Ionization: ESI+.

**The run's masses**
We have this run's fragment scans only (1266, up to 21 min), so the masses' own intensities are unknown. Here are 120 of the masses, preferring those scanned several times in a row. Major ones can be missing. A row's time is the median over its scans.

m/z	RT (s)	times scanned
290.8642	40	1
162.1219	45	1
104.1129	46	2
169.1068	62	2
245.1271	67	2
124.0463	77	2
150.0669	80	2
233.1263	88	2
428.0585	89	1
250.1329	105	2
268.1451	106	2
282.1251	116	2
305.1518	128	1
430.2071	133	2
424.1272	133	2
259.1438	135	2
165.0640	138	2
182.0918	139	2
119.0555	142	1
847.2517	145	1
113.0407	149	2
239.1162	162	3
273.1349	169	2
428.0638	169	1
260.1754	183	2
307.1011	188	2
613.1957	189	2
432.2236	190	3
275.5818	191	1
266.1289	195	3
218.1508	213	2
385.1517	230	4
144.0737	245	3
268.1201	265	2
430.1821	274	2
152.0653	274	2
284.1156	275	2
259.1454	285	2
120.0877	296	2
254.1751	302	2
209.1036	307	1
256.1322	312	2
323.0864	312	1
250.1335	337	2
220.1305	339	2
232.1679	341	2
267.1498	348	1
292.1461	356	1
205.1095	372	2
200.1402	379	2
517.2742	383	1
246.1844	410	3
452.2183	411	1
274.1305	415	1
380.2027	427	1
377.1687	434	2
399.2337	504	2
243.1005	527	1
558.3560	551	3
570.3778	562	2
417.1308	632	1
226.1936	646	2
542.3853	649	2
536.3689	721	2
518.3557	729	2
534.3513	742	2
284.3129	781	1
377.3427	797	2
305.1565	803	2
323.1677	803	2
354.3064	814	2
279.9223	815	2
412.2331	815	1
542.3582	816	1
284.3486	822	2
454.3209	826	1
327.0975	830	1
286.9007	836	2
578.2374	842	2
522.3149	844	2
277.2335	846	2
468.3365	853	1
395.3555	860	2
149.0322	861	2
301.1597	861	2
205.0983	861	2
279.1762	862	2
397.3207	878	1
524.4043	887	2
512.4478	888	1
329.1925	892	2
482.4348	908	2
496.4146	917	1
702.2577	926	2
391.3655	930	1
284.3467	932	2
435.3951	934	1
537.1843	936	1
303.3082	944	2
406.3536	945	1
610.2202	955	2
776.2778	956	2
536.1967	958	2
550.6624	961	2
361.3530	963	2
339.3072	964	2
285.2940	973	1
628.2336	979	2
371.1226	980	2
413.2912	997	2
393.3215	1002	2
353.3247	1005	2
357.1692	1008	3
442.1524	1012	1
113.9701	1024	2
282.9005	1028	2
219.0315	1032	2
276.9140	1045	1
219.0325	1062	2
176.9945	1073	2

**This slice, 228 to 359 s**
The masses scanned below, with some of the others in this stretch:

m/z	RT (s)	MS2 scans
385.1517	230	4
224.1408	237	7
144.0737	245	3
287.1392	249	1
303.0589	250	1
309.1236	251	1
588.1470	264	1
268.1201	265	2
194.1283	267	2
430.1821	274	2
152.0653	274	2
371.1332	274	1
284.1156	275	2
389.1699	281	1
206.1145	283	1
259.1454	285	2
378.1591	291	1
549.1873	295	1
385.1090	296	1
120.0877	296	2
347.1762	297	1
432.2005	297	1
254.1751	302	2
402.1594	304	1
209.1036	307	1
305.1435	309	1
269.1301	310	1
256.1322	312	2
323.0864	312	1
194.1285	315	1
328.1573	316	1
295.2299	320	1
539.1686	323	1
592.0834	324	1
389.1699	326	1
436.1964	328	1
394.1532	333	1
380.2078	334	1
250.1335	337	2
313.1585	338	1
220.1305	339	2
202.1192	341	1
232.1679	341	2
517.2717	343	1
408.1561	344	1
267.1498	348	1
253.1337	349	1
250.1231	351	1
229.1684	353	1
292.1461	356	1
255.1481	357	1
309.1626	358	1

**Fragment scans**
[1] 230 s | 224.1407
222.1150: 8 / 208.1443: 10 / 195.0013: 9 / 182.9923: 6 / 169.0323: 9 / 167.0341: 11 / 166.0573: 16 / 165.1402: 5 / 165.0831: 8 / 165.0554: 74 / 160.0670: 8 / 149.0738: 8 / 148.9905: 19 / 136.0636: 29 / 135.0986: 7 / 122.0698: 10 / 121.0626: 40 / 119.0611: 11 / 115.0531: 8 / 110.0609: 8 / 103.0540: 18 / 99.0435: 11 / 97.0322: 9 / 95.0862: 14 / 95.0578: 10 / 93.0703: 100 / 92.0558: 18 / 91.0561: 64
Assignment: By mass alone: 165.1402 C10H17N2+, 95.0862 C7H11+. Formula candidates: C11H18N3O2+ 0.24.

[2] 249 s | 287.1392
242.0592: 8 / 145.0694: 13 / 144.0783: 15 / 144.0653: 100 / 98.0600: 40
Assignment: C16H19N2O3+; most likely C16H18N2O3 as [M+H]+. No structure assigned.
Assigned peaks: 98.0600 = C5H8NO+; 144.0653 = C6H10NO3+

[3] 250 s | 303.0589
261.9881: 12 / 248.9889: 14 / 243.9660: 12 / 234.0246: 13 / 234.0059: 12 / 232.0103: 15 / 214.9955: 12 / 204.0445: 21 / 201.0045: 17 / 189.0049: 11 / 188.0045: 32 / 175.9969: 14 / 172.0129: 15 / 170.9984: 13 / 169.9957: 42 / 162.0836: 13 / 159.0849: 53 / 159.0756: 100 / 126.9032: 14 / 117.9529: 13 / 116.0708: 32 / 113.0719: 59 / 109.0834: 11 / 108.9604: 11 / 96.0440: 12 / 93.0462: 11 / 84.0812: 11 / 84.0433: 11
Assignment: By mass alone: 116.0708 C5H10NO2+, 113.0719 C5H9N2O+, 84.0812 C5H10N+.

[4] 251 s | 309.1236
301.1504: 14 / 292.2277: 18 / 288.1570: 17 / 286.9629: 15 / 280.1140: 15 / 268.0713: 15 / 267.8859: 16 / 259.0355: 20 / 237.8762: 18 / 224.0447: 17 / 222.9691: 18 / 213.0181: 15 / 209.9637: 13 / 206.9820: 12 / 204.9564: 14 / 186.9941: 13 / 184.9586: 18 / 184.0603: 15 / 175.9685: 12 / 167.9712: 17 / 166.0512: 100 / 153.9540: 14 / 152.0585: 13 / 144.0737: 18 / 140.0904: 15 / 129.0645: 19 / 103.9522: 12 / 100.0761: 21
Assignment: Comes out with scan 2, and together they fit one molecule, C16H18N2O3, as [M+H]+ there and [M+Na]+ here. The ion is then C16H18N2NaO3+.

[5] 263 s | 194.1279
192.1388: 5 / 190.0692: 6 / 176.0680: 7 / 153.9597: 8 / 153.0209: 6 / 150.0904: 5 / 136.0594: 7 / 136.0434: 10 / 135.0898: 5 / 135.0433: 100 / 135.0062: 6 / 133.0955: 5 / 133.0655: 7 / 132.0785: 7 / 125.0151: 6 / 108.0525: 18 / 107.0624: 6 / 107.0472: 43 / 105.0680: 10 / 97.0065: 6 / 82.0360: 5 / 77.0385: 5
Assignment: Ion formula probably C10H16N3O+. This spectrum alone may not be enough to confirm it.

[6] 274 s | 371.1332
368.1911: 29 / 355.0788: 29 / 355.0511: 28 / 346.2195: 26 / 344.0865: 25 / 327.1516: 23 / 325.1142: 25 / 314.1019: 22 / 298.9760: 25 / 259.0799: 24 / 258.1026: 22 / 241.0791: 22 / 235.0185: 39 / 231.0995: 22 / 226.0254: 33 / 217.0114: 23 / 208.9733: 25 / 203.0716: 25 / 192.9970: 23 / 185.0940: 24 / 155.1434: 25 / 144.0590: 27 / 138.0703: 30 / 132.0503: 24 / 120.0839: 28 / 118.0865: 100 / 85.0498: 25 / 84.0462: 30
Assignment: By mass alone: 118.0865 C5H12NO2+, 84.0462 C4H6NO+. Possible markers: 84.0462 (glutamate or glutamine fragment).

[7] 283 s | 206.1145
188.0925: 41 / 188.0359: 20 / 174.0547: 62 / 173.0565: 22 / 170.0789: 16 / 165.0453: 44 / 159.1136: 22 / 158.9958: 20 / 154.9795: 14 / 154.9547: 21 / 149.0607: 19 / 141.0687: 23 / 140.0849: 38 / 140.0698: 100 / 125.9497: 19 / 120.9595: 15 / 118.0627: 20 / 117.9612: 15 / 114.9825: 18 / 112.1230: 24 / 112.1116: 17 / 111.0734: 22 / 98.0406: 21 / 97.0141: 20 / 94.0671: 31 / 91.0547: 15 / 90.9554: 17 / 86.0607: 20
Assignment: By mass alone: 112.1116 C7H14N+, 86.0607 C4H8NO+.

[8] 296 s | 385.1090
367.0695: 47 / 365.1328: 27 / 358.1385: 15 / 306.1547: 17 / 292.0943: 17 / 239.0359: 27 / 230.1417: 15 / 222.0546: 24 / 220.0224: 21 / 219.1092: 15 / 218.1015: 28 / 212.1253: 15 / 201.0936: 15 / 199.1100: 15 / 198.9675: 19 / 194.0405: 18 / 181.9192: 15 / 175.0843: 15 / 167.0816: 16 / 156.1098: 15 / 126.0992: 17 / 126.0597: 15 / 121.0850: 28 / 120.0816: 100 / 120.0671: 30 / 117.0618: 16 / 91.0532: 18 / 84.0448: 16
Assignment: Formula candidates: C16H21N2O7S+ 0.09.

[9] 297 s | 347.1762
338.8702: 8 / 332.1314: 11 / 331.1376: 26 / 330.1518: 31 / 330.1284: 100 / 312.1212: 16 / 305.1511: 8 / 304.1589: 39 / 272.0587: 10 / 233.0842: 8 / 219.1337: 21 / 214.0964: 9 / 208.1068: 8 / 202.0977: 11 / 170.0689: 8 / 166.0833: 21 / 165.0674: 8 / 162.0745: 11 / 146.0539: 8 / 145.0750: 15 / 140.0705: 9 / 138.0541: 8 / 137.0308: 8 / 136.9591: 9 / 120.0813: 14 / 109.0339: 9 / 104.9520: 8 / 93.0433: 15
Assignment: Not annotated.

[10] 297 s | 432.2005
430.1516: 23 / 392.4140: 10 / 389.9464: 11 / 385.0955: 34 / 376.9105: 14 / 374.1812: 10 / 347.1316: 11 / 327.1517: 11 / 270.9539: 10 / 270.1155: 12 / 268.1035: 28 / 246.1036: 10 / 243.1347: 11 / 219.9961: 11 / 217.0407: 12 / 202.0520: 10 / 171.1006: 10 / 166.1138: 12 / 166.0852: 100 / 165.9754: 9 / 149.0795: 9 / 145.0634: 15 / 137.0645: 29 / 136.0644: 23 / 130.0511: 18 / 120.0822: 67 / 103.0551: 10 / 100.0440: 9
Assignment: Unknown.

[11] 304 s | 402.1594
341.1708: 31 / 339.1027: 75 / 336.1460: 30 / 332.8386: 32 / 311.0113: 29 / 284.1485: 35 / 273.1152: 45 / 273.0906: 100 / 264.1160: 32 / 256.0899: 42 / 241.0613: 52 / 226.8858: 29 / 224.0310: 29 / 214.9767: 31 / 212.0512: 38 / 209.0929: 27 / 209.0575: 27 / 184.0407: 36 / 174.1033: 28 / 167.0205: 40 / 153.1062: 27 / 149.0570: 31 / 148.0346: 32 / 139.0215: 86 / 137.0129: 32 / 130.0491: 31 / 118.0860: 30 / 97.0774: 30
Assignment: Losses from the precursor: C5H7NO3 to 273.1152. By mass alone: 118.0860 C5H12NO2+, 97.0774 C5H9N2+.

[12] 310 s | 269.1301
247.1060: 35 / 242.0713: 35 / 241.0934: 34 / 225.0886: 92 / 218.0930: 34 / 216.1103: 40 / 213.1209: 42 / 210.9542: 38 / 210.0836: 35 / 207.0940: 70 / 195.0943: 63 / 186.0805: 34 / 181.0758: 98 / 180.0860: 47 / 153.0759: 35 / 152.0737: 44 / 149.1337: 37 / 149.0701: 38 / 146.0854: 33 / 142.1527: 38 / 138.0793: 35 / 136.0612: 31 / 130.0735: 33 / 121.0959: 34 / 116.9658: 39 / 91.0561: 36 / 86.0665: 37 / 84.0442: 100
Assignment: Ion formula probably C16H17N2O2+. Some main peaks are unassigned, so the spectrum may be mixed.

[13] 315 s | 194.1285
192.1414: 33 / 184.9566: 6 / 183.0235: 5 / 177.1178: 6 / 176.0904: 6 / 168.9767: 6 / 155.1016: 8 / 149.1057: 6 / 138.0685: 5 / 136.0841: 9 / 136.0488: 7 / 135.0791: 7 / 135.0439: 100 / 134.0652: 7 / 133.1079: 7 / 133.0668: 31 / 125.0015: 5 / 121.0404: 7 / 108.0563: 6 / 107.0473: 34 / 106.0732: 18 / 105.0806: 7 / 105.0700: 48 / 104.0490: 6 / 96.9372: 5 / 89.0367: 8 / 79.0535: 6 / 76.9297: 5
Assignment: Ion formula probably C10H16N3O+. A better scan would help confirm this.

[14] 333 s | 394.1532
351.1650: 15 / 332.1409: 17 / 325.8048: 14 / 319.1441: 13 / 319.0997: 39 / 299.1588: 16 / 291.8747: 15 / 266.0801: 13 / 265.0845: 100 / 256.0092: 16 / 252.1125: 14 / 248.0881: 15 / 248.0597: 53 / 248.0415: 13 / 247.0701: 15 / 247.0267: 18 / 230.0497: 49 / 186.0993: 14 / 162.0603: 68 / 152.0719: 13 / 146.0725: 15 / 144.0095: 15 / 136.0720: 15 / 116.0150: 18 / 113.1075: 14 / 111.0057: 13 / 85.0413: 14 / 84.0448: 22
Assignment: By mass alone: 113.1075 C6H13N2+, 85.0413 C3H5N2O+.

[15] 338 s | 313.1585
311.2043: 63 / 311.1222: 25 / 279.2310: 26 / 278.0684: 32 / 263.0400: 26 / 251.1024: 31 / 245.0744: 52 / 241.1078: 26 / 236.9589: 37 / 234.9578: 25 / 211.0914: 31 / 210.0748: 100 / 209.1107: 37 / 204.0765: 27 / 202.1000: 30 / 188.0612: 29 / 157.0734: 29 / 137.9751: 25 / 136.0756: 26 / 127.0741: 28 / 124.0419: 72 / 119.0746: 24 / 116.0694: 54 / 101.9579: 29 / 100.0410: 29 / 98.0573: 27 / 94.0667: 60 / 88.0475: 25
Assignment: By mass alone: 116.0694 C5H10NO2+, 100.0410 C4H6NO2+, 94.0667 C6H8N+.

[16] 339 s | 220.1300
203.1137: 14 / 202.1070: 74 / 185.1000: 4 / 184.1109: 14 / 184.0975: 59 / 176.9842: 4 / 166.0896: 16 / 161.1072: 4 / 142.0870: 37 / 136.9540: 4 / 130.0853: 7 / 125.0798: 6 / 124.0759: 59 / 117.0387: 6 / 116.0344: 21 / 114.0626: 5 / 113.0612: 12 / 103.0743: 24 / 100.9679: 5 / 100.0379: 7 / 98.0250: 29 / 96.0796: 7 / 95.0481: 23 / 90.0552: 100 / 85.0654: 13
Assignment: By mass alone: 98.0250 C4H4NO2+, 90.0552 C3H8NO2+.

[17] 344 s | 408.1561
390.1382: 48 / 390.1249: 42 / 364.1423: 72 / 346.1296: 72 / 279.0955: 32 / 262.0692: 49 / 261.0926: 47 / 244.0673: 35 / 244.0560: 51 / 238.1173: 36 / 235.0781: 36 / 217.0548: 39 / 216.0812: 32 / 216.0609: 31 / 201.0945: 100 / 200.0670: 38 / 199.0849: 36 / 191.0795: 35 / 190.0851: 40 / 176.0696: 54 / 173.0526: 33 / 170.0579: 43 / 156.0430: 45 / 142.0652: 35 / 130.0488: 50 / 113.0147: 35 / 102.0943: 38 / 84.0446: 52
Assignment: Losses from the precursor: C12H20O10 to 84.0446. Formula candidates: C20H21F3N3O3+ 0.12.

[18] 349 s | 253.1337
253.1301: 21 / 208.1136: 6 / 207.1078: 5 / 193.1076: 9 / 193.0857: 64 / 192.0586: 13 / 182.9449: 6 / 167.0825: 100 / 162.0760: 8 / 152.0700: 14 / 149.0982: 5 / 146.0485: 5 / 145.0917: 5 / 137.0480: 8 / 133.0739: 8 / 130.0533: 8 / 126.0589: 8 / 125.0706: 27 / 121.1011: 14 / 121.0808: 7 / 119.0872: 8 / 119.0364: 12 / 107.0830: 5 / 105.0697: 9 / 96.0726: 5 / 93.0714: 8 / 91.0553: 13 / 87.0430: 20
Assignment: By mass alone: 93.0714 C7H9+.

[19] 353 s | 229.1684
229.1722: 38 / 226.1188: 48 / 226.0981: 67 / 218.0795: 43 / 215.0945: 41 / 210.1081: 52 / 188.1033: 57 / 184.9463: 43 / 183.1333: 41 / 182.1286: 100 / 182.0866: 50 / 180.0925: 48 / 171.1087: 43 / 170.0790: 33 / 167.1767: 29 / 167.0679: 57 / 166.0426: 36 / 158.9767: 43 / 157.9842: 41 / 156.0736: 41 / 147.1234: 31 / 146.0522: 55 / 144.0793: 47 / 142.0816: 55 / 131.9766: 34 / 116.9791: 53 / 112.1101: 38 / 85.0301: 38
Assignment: Unassigned.

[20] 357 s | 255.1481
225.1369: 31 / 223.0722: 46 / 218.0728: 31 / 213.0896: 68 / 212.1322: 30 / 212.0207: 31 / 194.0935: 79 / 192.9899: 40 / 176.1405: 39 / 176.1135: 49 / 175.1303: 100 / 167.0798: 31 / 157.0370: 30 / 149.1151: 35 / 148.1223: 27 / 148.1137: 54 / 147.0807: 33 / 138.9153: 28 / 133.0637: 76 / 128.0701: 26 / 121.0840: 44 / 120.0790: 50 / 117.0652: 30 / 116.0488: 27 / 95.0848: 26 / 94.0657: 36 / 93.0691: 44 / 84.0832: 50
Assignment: Losses from the precursor: CH2O to 225.1369. By mass alone: 94.0657 C6H8N+. Formula candidates: C11H19N4O3+ 0.13.

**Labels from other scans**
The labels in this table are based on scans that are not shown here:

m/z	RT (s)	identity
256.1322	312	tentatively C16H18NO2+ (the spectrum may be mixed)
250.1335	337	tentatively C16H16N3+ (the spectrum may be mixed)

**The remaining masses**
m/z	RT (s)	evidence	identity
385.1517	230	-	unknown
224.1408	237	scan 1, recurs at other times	unknown (perhaps background, or a peak's tail)
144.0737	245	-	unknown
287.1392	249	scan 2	probably C16H18N2O3 [M+H]+
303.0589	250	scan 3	unknown
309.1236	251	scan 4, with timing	probably [M+Na]+ of the molecule that gives 287.1392 (C16H18N2O3)
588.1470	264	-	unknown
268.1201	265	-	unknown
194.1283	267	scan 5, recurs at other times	tentatively C10H16N3O+ (perhaps background, or a peak's tail)
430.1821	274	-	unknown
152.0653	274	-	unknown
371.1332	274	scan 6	unknown
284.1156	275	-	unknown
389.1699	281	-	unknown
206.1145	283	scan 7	unknown
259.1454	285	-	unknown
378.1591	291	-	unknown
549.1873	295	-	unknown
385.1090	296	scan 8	unknown
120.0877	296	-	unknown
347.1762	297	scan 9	unknown
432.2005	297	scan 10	unknown
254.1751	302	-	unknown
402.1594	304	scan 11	unknown
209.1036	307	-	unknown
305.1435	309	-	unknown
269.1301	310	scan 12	tentatively C16H17N2O2+ (the spectrum may be mixed)
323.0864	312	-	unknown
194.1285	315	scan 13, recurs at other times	tentatively C10H16N3O+ (perhaps background, or a peak's tail)
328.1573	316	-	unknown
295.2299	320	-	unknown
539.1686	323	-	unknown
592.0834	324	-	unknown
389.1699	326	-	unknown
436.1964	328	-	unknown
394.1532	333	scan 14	unknown
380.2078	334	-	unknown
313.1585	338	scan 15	unknown
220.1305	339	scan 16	unknown
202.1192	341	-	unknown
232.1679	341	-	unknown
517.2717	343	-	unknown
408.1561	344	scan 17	unknown
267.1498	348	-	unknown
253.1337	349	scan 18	unknown
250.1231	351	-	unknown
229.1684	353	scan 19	unknown
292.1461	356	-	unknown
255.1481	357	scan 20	unknown
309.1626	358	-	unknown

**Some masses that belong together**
- At 249 s, 2 masses probably come from one molecule, C16H18N2O3: 287.1392 [M+H]+ and 309.1236 [M+Na]+.